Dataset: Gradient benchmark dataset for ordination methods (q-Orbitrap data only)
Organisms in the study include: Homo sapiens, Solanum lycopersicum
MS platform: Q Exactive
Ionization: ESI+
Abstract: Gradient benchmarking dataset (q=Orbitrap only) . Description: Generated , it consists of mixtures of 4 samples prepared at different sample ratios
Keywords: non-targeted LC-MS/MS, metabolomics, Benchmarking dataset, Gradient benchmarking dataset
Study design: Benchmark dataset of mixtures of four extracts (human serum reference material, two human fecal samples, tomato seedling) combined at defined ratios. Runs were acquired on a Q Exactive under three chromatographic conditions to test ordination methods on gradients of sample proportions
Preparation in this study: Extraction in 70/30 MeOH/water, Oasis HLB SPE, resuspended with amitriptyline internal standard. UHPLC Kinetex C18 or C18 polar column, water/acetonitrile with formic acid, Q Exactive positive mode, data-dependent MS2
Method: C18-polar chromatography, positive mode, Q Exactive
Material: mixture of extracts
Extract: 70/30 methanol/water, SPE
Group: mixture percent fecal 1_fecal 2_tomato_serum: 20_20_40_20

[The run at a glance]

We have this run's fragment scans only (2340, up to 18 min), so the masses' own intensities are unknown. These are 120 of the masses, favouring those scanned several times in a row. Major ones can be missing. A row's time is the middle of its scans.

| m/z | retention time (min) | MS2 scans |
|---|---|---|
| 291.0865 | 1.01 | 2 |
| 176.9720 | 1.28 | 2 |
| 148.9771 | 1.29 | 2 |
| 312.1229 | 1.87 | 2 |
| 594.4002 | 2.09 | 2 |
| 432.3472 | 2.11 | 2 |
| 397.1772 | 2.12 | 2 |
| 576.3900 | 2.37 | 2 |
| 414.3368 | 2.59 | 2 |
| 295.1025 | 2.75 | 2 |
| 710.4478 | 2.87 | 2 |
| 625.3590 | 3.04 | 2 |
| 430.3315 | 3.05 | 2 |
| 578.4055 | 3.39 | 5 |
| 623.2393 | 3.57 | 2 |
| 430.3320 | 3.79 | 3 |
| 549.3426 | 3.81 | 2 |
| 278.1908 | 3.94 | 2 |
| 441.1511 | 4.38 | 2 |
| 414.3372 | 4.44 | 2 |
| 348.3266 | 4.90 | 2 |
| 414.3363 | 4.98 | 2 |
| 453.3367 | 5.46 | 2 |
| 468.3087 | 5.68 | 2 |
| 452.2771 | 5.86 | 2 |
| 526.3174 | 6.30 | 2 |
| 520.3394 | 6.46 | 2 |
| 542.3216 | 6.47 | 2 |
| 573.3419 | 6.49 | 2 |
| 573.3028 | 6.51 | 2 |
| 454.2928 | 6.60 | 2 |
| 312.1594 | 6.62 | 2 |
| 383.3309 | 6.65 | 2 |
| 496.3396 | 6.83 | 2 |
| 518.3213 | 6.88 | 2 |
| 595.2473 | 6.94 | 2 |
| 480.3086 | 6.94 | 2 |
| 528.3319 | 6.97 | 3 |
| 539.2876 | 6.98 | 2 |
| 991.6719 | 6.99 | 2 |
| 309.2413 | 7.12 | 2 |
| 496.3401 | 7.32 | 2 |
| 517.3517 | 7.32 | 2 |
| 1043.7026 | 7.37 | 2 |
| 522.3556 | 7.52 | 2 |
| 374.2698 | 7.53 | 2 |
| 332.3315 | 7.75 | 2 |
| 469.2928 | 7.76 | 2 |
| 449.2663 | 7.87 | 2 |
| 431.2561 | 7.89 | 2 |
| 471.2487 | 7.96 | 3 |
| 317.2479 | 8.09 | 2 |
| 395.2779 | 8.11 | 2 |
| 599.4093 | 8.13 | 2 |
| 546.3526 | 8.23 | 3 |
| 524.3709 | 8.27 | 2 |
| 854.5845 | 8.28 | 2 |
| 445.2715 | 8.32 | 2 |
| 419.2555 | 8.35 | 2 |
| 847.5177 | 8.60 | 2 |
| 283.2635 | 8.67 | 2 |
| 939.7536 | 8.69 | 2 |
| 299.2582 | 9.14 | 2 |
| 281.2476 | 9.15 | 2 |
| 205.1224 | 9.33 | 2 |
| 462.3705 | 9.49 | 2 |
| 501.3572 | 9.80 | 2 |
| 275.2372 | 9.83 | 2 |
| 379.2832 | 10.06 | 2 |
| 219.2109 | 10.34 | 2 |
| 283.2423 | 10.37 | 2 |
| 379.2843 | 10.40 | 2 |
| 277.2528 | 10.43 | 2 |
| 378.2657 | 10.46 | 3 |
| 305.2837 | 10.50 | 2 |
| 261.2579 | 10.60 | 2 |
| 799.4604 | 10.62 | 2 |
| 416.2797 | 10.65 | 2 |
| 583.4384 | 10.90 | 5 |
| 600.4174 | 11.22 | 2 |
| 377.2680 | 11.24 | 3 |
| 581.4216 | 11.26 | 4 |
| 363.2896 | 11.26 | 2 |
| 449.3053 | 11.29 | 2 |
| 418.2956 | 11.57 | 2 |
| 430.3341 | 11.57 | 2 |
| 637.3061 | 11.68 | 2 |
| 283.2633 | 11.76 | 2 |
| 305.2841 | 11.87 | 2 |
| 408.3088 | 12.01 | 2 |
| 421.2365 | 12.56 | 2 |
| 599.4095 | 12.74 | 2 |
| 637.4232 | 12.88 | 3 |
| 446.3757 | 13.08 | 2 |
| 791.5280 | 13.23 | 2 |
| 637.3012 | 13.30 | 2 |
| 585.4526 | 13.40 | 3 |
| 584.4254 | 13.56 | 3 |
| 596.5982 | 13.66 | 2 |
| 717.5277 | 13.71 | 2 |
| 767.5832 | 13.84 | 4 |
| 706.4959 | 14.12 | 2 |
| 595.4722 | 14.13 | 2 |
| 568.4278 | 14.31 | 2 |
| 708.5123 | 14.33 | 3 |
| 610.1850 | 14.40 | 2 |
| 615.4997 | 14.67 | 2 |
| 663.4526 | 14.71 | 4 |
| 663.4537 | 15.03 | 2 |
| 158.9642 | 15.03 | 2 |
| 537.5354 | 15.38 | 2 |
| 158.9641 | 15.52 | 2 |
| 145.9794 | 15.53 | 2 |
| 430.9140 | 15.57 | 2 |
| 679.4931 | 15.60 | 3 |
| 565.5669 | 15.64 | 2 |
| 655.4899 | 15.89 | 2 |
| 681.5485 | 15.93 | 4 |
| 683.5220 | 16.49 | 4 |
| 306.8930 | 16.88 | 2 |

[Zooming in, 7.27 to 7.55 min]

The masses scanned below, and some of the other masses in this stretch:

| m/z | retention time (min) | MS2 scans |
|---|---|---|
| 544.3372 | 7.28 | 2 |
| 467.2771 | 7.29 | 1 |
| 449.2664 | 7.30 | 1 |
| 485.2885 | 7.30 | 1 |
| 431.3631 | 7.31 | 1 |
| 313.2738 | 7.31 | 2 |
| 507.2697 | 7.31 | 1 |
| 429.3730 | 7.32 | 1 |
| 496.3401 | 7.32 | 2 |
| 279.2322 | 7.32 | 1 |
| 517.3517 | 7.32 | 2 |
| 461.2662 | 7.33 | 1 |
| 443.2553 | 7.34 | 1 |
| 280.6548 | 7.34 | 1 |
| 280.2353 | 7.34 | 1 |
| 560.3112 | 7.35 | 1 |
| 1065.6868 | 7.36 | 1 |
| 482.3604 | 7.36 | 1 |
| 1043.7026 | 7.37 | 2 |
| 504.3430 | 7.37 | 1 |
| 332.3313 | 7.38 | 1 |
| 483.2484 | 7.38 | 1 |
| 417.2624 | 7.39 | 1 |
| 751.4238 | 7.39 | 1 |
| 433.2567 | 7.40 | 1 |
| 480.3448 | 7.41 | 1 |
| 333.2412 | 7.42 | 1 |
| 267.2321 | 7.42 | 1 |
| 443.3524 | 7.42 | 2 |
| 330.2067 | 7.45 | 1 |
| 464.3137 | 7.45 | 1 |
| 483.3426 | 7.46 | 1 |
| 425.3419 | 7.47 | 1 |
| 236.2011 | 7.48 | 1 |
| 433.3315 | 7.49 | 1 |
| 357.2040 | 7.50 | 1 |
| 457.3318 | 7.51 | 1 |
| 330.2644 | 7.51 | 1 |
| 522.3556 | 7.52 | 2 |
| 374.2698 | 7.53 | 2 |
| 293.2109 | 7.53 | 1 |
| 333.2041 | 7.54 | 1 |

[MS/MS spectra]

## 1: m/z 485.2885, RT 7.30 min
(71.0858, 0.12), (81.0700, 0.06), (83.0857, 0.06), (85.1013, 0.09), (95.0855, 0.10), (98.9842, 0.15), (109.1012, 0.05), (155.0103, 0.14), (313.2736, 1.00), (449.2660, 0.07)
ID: [M+H]+ of C22H45O9P. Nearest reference: LPG 16:0; the fit is partial. Belongs to lysophosphatidylglycerol.
Peak formulas, by exact mass: 449.2660: C22H42O7P+ (loss of 2 H2O); 313.2736: C19H37O3+; 155.0103: C3H8O5P+; 109.1012: C8H13+

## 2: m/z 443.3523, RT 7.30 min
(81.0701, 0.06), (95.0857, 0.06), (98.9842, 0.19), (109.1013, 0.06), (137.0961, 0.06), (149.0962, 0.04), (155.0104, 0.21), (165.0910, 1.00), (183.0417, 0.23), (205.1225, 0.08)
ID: The ion is C29H47O3+. Estimated probability 0.97. Class: Prenol lipids.
Peak formulas, by exact mass: 205.1225: C13H17O2+; 165.0910: C10H13O2+; 149.0962: C10H13O+; 137.0961: C9H13O+; 109.1013: C8H13+; 95.0857: C7H11+; 81.0701: C6H9+

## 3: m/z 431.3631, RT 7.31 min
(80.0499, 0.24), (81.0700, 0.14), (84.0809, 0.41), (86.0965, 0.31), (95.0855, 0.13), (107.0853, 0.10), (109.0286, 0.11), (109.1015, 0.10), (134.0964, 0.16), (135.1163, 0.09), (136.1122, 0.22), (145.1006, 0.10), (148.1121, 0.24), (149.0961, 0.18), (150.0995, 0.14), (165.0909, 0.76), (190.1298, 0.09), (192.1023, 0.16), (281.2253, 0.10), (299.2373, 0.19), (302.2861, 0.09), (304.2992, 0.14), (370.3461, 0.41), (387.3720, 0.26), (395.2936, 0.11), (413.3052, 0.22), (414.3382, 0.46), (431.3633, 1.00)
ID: Best ion formula, uncertain: C27H47N2O2+. Estimated probability 0.86.
Peak formulas, by exact mass: 431.3633: C27H47N2O2+ precursor; 370.3461: C26H44N+ (loss of CH3NO2); 304.2992: C21H38N+; 299.2373: C21H31O+; 192.1023: C11H14NO2+; 165.0909: C10H13O2+; 149.0961: C10H13O+; 148.1121: C10H14N+; 145.1006: C11H13+; 136.1122: C9H14N+; 134.0964: C9H12N+; 109.1015: C8H13+; 109.0286: C6H5O2+; 107.0853: C8H11+; 95.0855: C7H11+; 86.0965: C5H12N+; 84.0809: C5H10N+; 81.0700: C6H9+; 80.0499: C5H6N+

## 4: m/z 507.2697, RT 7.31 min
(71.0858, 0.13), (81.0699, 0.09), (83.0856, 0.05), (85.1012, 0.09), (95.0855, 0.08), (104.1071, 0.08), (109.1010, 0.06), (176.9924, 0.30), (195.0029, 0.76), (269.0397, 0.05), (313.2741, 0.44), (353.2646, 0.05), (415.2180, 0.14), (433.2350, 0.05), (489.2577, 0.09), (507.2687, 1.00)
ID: Comes out with scan 1, and the two masses fit one molecule, C22H45O9P, as [M+H]+ there and [M+Na]+ here. [M+Na]+ of LPG 16:0, C22H45O9P. Estimated probability 0.92.
Peak formulas, by exact mass: 507.2687: C22H45NaO9P+ precursor; 489.2577: C22H43NaO8P+ (loss of H2O); 433.2350: C21H38O7P+; 313.2741: C19H37O3+; 269.0397: C6H15NaO8P+; 195.0029: C3H9NaO6P+; 176.9924: C3H7NaO5P+; 109.1010: C8H13+; 95.0855: C7H11+; 85.1012: C6H13+; 83.0856: C6H11+; 81.0699: C6H9+; 71.0858: C5H11+

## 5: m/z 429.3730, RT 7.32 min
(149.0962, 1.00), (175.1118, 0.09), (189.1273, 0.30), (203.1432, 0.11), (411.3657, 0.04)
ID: The ion is C29H49O2+. Estimated probability 1.00. Class: Prenol lipids.
Peak formulas, by exact mass: 203.1432: C14H19O+; 189.1273: C13H17O+; 175.1118: C12H15O+; 149.0962: C10H13O+

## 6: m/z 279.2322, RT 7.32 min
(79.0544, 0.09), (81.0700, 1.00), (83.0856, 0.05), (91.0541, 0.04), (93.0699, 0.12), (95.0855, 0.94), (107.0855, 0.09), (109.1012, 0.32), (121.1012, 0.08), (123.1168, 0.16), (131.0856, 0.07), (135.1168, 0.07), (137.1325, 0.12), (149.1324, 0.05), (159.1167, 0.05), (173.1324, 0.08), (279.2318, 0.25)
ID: C18H30O2, seen as [M+H]+: FA 18:3. The chain is known only by its carbons and double bonds.
Peak formulas, by exact mass: 279.2318: C18H31O2+ precursor; 149.1324: C11H17+; 137.1325: C10H17+; 131.0856: C10H11+; 123.1168: C9H15+; 109.1012: C8H13+; 107.0855: C8H11+; 95.0855: C7H11+; 93.0699: C7H9+; 91.0541: C7H7+; 83.0856: C6H11+; 81.0700: C6H9+; 79.0544: C6H7+

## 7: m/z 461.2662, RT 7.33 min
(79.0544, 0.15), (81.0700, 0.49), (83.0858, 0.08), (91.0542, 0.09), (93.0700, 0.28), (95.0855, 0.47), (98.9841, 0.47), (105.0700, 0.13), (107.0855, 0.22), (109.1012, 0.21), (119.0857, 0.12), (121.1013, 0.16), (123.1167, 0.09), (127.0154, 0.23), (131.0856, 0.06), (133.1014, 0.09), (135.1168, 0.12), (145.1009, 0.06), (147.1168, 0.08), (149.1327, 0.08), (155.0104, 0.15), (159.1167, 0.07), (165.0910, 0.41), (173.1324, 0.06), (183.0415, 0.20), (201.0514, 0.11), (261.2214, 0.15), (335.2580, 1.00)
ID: [M+H]+ of C23H41O7P; a weak lead is CCC=CCC=CCC=CCCCCCCCC(=O)OCC(O)COP(=O)(O)OCC or something close to it. Estimated probability 0.52. Class: Glycerophospholipids.
Candidates for C23H41O7P [M+H]+, with the chance of each: CCC=CCC=CCC=CCCCCCCCC(=O)OCC(O)COP(=O)(O)OCC 0.25; CCC=CCC=CCC=CCCCCCCCC(=O)OC(CO)COP(=O)(O)OCC (in silico) 0.04; not listed 0.71
Peak formulas, by exact mass: 335.2580: C21H35O3+; 261.2214: C18H29O+; 201.0514: C5H14O6P+; 183.0415: C5H12O5P+; 173.1324: C13H17+; 165.0910: C10H13O2+; 159.1167: C12H15+; 155.0104: C3H8O5P+; 149.1327: C11H17+; 147.1168: C11H15+; 145.1009: C11H13+; 133.1014: C10H13+; 131.0856: C10H11+; 127.0154: C2H8O4P+; 123.1167: C9H15+; 119.0857: C9H11+; 109.1012: C8H13+; 107.0855: C8H11+; 105.0700: C8H9+; 98.9841: H4O4P+; 95.0855: C7H11+; 93.0700: C7H9+; 91.0542: C7H7+; 83.0858: C6H11+; 81.0700: C6H9+; 79.0544: C6H7+

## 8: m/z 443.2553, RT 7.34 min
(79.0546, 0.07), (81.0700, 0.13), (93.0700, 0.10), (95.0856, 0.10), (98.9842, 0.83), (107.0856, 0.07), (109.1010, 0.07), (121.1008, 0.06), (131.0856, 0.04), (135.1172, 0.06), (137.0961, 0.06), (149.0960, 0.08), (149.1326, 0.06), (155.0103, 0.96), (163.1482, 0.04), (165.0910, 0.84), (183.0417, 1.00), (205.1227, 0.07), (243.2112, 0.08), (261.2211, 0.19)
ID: Elutes with scan 7, and together they fit one molecule, C23H41O7P, as [M+H]+ there and [M+H-H2O]+ here. The ion is then C23H40O6P+.
Peak formulas, by exact mass: 261.2211: C18H29O+; 243.2112: C18H27+; 205.1227: C13H17O2+; 183.0417: C5H12O5P+; 165.0910: C10H13O2+; 163.1482: C12H19+; 155.0103: C3H8O5P+; 149.1326: C11H17+; 149.0960: C10H13O+; 137.0961: C9H13O+; 131.0856: C10H11+; 109.1010: C8H13+; 107.0856: C8H11+; 98.9842: H4O4P+; 95.0856: C7H11+; 93.0700: C7H9+; 81.0700: C6H9+; 79.0546: C6H7+

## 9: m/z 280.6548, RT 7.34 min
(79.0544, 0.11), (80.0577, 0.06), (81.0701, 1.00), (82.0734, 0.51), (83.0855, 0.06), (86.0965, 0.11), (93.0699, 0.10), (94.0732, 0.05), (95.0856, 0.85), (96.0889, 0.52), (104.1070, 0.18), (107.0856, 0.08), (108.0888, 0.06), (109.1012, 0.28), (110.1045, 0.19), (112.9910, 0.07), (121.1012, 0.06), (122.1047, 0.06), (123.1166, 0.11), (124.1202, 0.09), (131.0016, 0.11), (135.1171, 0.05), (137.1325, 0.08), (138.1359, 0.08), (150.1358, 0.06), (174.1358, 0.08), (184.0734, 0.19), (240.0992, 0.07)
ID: Small ions: 79.0544 C6H7+.

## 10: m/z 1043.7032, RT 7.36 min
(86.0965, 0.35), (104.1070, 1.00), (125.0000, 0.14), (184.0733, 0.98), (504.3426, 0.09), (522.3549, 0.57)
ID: The ion is C52H105N2O14P2+. Estimated probability 0.99. Class: Glycerophospholipids.
Peak formulas, by exact mass: 184.0733: C5H15NO4P+; 125.0000: C2H6O4P+; 104.1070: C5H14NO+; 86.0965: C5H12N+

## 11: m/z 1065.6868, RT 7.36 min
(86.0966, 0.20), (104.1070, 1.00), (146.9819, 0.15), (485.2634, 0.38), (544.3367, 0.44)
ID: The ion is C52H104N2NaO14P2+. Estimated probability 0.99. Class: Glycerophospholipids.
Peak formulas, by exact mass: 146.9819: C2H5NaO4P+; 104.1070: C5H14NO+; 86.0966: C5H12N+

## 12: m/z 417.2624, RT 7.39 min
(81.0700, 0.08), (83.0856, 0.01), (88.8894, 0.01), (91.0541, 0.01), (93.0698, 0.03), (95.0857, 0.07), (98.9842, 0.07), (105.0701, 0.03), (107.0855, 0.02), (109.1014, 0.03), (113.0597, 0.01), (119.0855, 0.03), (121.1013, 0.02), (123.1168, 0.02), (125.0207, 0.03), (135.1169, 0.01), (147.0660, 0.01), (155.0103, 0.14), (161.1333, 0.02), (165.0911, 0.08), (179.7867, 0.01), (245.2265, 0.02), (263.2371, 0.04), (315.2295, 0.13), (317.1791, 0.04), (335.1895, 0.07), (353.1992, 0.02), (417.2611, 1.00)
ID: Small ions: 165.0911 C10H13O2+, 123.1168 C9H15+, 119.0855 C9H11+, 113.0597 C6H9O2+, 109.1014 C8H13+, 107.0855 C8H11+, 105.0701 C8H9+, 95.0857 C7H11+, 93.0698 C7H9+, 91.0541 C7H7+, 83.0856 C6H11+, 81.0700 C6H9+.

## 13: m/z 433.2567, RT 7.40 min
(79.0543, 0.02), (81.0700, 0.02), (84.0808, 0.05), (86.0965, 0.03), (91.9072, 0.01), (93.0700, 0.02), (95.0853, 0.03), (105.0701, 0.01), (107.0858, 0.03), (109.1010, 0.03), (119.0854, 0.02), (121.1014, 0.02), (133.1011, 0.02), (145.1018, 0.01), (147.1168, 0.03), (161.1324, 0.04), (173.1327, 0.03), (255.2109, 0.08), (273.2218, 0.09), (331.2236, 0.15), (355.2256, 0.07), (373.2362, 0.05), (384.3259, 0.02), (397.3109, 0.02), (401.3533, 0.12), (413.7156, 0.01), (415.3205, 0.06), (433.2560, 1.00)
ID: Mass differences fit C2H4O2 to 373.2362. Small ions: 173.1327 C13H17+, 161.1324 C12H17+, 147.1168 C11H15+, 133.1011 C10H13+, 119.0854 C9H11+, 109.1010 C8H13+, 107.0858 C8H11+, 105.0701 C8H9+, 95.0853 C7H11+, 93.0700 C7H9+, 86.0965 C5H12N+, 84.0808 C5H10N+, 81.0700 C6H9+, 79.0543 C6H7+.

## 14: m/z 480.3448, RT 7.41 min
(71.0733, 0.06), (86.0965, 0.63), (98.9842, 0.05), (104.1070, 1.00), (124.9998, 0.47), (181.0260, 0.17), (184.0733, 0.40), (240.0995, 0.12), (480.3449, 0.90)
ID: The ion is C24H51NO6P+. Estimated probability 1.00. Class: Glycerophospholipids.
Peak formulas, by exact mass: 480.3449: C24H51NO6P+ precursor; 240.0995: C8H19NO5P+; 184.0733: C5H15NO4P+; 181.0260: C5H10O5P+; 124.9998: C2H6O4P+; 104.1070: C5H14NO+; 98.9842: H4O4P+; 86.0965: C5H12N+

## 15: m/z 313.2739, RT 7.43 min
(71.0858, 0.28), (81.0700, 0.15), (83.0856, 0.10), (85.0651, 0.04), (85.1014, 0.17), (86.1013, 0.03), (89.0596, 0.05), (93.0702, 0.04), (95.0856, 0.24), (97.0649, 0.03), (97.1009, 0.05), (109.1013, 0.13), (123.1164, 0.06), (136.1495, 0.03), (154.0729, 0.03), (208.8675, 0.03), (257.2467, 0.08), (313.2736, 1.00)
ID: Probably MG 16:0, C19H38O4, as [M+H-H2O]+. Estimated probability 0.87.
Peak formulas, by exact mass: 313.2736: C19H37O3+ precursor; 257.2467: C16H33O2+ (loss of C3H4O); 123.1164: C9H15+; 109.1013: C8H13+; 97.1009: C7H13+; 97.0649: C6H9O+; 95.0856: C7H11+; 93.0702: C7H9+; 85.1014: C6H13+; 85.0651: C5H9O+; 83.0856: C6H11+; 81.0700: C6H9+; 71.0858: C5H11+

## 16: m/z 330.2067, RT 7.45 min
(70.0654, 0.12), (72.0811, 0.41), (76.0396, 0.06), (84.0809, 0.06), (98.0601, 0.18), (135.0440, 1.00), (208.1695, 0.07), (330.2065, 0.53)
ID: Level 3: related to the [M+H]+ ion of Piperolein B, O=C(CCCCCCC=Cc1ccc2c(c1)OCO2)N1CCCCC1, with -CH2 (-14.0157 Da). Likely C20H27NO3, observed as [M+H]+. Probably one CH2 fewer (demethylated form or lower homolog); the site is not known. Treat the relationship as a lead only.
Peak formulas, by exact mass: 330.2065: C20H28NO3+ precursor; 208.1695: C13H22NO+; 135.0440: C8H7O2+; 98.0601: C5H8NO+; 84.0809: C5H10N+; 72.0811: C4H10N+; 70.0654: C4H8N+

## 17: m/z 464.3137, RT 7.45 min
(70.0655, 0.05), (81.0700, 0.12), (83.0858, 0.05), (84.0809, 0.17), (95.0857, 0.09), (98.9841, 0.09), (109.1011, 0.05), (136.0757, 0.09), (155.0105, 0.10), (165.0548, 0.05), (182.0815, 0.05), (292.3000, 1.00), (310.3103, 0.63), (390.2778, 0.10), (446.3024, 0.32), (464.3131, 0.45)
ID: LPE O-18:2, C23H46NO6P, [M+H]+ (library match).
Peak formulas, by exact mass: 464.3131: C23H47NO6P+ precursor; 446.3024: C23H45NO5P+ (loss of H2O); 390.2778: C20H41NO4P+ (loss of C3H6O2); 310.3103: C20H40NO+; 292.3000: C20H38N+; 155.0105: C3H8O5P+; 109.1011: C8H13+; 98.9841: H4O4P+; 95.0857: C7H11+; 84.0809: C5H10N+; 83.0858: C6H11+; 81.0700: C6H9+; 70.0655: C4H8N+

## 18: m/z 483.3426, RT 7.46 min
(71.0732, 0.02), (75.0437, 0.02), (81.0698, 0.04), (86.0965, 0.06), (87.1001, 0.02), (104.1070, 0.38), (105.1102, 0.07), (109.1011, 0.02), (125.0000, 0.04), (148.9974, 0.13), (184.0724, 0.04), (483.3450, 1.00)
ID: Small ions: 109.1011 C8H13+, 104.1070 C5H14NO+, 86.0965 C5H12N+, 81.0698 C6H9+.

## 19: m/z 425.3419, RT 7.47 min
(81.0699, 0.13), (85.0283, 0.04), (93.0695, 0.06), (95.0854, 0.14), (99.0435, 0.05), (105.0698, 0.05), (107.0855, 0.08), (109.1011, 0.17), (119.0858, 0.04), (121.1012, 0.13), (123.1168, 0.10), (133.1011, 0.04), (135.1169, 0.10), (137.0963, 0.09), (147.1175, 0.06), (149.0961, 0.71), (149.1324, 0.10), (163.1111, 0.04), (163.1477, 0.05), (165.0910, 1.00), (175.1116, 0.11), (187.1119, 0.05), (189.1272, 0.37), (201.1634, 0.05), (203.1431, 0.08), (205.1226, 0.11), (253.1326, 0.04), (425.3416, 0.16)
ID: [M+H]+ of C29H44O2; a weak lead is alpha-Tocotrienol, CC(C)=CCCC(C)=CCCC(C)=CCCC1(C)CCc2c(C)c(O)c(C)c(C)c2O1 or something close to it. Estimated probability 0.51. Class: Prenol lipids.
Candidates, with the chance of each: alpha-Tocotrienol, CC(C)=CCCC(C)=CCCC(C)=CCCC1(C)CCc2c(C)c(O)c(C)c(C)c2O1 as [M+H]+ 0.25; CC(C)=CCCC(C)=CCCC(C)=CCCC(C)(O)CCc1c(C)c(O)c(C)c(C)c1O as [M+H-H2O]+ 0.08; CC(C)=CCCC(C)=CCCC(C)=CCCC(C)(O)CCc1c(C)c(C)c(O)c(O)c1C as [M+H-H2O]+ 0.07; CC(C)=CCCC(C)=CCCC(C)=CCCC(C)(O)CCc1c(C)c(C)c(C)c(O)c1O as [M+H-H2O]+ 0.05; C=CC(=C(C)CCC=C(C)CCCC(C)C)C1(C)CCc2c(C)c(O)c(C)c(C)c2O1 as [M+H]+ 0.05; not listed 0.50
Peak formulas, by exact mass: 425.3416: C29H45O2+ precursor; 205.1226: C13H17O2+; 203.1431: C14H19O+; 201.1634: C15H21+; 189.1272: C13H17O+; 187.1119: C13H15O+; 175.1116: C12H15O+; 165.0910: C10H13O2+; 163.1477: C12H19+; 163.1111: C11H15O+; 149.1324: C11H17+; 149.0961: C10H13O+; 147.1175: C11H15+; 137.0963: C9H13O+; 133.1011: C10H13+; 123.1168: C9H15+; 119.0858: C9H11+; 109.1011: C8H13+; 107.0855: C8H11+; 105.0698: C8H9+; 99.0435: C5H7O2+; 95.0854: C7H11+; 93.0695: C7H9+; 85.0283: C4H5O2+; 81.0699: C6H9+

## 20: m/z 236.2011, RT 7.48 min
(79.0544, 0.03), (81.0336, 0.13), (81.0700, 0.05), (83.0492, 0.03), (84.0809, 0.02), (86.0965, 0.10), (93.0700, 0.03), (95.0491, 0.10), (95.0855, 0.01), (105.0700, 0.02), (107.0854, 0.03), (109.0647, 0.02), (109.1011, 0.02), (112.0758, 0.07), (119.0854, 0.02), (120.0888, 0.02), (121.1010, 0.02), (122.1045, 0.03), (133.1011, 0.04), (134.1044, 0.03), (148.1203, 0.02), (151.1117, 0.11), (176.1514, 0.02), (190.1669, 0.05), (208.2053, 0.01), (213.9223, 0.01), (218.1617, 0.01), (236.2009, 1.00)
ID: Probably FA 10:2 amide of piperidine, C15H25NO, as [M+H]+. Estimated probability 0.86.
Peak formulas, by exact mass: 236.2009: C15H26NO+ precursor; 208.2053: C14H26N+ (loss of CO); 151.1117: C10H15O+ (loss of C5H11N); 133.1011: C10H13+; 119.0854: C9H11+; 112.0758: C6H10NO+; 109.1011: C8H13+; 109.0647: C7H9O+; 107.0854: C8H11+; 105.0700: C8H9+; 95.0855: C7H11+; 95.0491: C6H7O+; 93.0700: C7H9+; 86.0965: C5H12N+; 84.0809: C5H10N+; 83.0492: C5H7O+; 81.0700: C6H9+; 81.0336: C5H5O+; 79.0544: C6H7+

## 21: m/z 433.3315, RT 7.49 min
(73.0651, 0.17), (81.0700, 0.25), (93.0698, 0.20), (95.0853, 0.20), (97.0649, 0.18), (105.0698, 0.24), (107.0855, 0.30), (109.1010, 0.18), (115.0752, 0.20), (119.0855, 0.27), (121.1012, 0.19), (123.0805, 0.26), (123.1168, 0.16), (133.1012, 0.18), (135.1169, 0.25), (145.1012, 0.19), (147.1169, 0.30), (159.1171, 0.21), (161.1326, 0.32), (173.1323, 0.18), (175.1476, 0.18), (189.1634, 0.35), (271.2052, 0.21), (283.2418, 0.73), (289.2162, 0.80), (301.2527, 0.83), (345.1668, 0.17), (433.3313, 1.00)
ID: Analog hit: Hecogenin | CC1CCC2(OC1)OC1CC3C4CCC5CC(O)CCC5(C)C4CC(=O)C3(C)C1C2C | [M+H]+ | delta +2.0157 | +H2. Likely C27H44O4, observed as [M+H]+. The link is tentative.
Peak formulas, by exact mass: 433.3313: C27H45O4+ precursor; 301.2527: C21H33O+; 289.2162: C19H29O2+; 283.2418: C21H31+; 271.2052: C19H27O+; 189.1634: C14H21+; 175.1476: C13H19+; 173.1323: C13H17+; 161.1326: C12H17+; 159.1171: C12H15+; 147.1169: C11H15+; 145.1012: C11H13+; 133.1012: C10H13+; 123.1168: C9H15+; 119.0855: C9H11+; 109.1010: C8H13+; 107.0855: C8H11+; 105.0698: C8H9+; 97.0649: C6H9O+; 95.0853: C7H11+; 93.0698: C7H9+; 81.0700: C6H9+; 73.0651: C4H9O+

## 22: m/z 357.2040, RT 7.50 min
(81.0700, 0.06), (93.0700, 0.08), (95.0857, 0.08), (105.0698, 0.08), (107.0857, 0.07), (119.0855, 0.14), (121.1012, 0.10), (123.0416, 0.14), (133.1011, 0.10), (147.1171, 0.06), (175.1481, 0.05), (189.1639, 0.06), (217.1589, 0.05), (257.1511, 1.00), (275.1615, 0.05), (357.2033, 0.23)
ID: Ion C20H30NaO4+, likely [M+Na]+ of C20H30O4; structure open. Estimated probability 0.95.
Candidates for C20H30O4 [M+Na]+, with the chance of each: CC=C(C)C(=O)OC1C=C(C(=O)O)CCC=C(C)CCCC1(C)C 0.12; Lapidine, CC=C(C)C(=O)OC1CC(C)=CC(=O)C2(C)CCC(O)(C(C)C)C12 0.08; not listed 0.80
Peak formulas, by exact mass: 357.2033: C20H30NaO4+ precursor; 275.1615: C15H24NaO3+ (loss of C5H6O); 257.1511: C15H22NaO2+; 217.1589: C15H21O+; 189.1639: C14H21+; 175.1481: C13H19+; 147.1171: C11H15+; 133.1011: C10H13+; 123.0416: C5H8NaO2+; 119.0855: C9H11+; 107.0857: C8H11+; 105.0698: C8H9+; 95.0857: C7H11+; 93.0700: C7H9+; 81.0700: C6H9+

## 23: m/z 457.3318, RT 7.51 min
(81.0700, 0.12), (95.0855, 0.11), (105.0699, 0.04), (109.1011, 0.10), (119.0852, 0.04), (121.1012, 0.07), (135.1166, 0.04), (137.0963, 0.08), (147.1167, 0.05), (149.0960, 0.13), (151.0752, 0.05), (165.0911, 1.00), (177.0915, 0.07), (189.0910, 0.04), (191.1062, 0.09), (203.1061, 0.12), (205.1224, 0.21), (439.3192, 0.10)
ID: The ion is C29H45O4+. Estimated probability 1.00. Class: Prenol lipids.
Peak formulas, by exact mass: 205.1224: C13H17O2+; 203.1061: C13H15O2+; 191.1062: C12H15O2+; 189.0910: C12H13O2+; 177.0915: C11H13O2+; 165.0911: C10H13O2+; 151.0752: C9H11O2+; 149.0960: C10H13O+; 147.1167: C11H15+; 137.0963: C9H13O+; 119.0852: C9H11+; 109.1011: C8H13+; 105.0699: C8H9+; 95.0855: C7H11+; 81.0700: C6H9+

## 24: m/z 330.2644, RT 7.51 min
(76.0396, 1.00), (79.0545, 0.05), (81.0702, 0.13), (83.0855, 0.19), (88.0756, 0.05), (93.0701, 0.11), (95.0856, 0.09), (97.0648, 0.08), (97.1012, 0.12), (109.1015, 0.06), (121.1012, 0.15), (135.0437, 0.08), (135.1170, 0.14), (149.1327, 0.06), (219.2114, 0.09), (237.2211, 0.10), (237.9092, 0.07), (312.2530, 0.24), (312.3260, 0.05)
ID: Ion C18H36NO4+, likely [M+H]+ of C18H35NO4; structure open. Estimated probability 0.98. Class: Carboxylic acids and derivatives.
Peak formulas, by exact mass: 312.2530: C18H34NO3+ (loss of H2O); 237.2211: C16H29O+ (loss of C2H7NO3); 219.2114: C16H27+; 149.1327: C11H17+; 135.0437: C8H7O2+; 109.1015: C8H13+; 97.1012: C7H13+; 97.0648: C6H9O+; 95.0856: C7H11+; 93.0701: C7H9+; 88.0756: C4H10NO+; 83.0855: C6H11+; 81.0702: C6H9+; 79.0545: C6H7+; 76.0396: C2H6NO2+

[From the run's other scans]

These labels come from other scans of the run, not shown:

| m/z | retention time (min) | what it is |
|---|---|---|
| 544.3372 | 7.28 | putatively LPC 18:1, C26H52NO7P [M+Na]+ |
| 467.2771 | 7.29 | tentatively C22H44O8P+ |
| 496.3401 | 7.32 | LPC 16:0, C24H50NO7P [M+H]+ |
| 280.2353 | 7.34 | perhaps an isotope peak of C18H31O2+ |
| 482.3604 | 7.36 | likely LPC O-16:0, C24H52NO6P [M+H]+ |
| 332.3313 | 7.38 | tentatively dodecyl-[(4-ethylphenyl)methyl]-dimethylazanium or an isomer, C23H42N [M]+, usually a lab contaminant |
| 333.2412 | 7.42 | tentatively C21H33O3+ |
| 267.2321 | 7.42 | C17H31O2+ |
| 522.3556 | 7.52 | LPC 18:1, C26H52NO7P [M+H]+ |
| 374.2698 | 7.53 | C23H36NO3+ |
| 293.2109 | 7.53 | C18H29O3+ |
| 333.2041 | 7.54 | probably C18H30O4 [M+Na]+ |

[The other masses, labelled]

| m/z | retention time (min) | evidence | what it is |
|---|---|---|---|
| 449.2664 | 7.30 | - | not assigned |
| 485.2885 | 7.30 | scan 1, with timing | probably [M+H]+ of the molecule that gives 507.2697 (LPG 16:0) |
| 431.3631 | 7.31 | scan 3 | tentatively C27H47N2O2+ |
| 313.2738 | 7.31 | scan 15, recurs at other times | likely MG 16:0, C19H38O4 [M+H-H2O]+ (perhaps background, or a peak's tail) |
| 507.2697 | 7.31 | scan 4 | LPG 16:0, C22H45O9P [M+Na]+ |
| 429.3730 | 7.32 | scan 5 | C29H49O2+ |
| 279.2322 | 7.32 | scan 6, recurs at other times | putatively FA 18:3, C18H30O2 [M+H]+ (perhaps background, or a peak's tail) |
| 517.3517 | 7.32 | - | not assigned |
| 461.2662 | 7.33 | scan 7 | tentatively CCC=CCC=CCC=CCCCCCCCC(=O)OCC(O)COP(=O)(O)OCC or an isomer, C23H41O7P [M+H]+ |
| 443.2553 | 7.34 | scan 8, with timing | probably [M+H-H2O]+ of the molecule that gives 461.2662 (tentatively CCC=CCC=CCC=CCCCCCCCC(=O)OCC(O)COP(=O)(O)OCC or an isomer) |
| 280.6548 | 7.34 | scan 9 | not assigned |
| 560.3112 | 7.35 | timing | probably [M+K]+ of the molecule that gives 544.3372 (putatively LPC 18:1) |
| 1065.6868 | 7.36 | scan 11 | C52H104N2NaO14P2+ |
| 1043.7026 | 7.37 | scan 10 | C52H105N2O14P2+ |
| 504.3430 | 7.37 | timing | probably [M+Na]+ of the molecule that gives 482.3604 (likely LPC O-16:0) |
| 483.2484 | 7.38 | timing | probably [M+Na]+ of the molecule that gives 461.2662 (tentatively CCC=CCC=CCC=CCCCCCCCC(=O)OCC(O)COP(=O)(O)OCC or an isomer) |
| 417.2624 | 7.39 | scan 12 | not assigned |
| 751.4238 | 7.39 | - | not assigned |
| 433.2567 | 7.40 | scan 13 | not assigned |
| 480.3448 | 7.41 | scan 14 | C24H51NO6P+ |
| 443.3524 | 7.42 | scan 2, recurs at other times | C29H47O3+ (perhaps background, or a peak's tail) |
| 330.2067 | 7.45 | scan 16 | probably C20H27NO3 [M+H]+ |
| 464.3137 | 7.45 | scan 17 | putatively LPE O-18:2, C23H46NO6P [M+H]+ |
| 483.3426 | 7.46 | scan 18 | not assigned |
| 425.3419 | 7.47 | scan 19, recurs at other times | tentatively alpha-Tocotrienol or an isomer, C29H44O2 [M+H]+ (perhaps background, or a peak's tail) |
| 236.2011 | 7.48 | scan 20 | likely FA 10:2 amide of piperidine, C15H25NO [M+H]+ |
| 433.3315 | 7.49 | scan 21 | probably C27H44O4 [M+H]+ |
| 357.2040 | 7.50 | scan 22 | probably C20H30O4 [M+Na]+ |
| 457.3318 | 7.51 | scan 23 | C29H45O4+ |
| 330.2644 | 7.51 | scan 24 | probably C18H35NO4 [M+H]+ |

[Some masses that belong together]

- At 7.28 min, 2 masses probably come from one molecule, putatively LPC 18:1 (C26H52NO7P): 544.3372 [M+Na]+ and 560.3112 [M+K]+.
- At 7.31 min, 2 masses probably come from one molecule, LPG 16:0 (C22H45O9P): 507.2697 [M+Na]+ and 485.2885 [M+H]+.
- At 7.33 min, 3 masses probably come from one molecule, tentatively CCC=CCC=CCC=CCCCCCCCC(=O)OCC(O)COP(=O)(O)OCC or an isomer (C23H41O7P): 461.2662 [M+H]+, 483.2484 [M+Na]+ and 443.2553 [M+H-H2O]+.
- At 7.36 min, 2 masses probably come from one molecule, likely LPC O-16:0 (C24H52NO6P): 482.3604 [M+H]+ and 504.3430 [M+Na]+.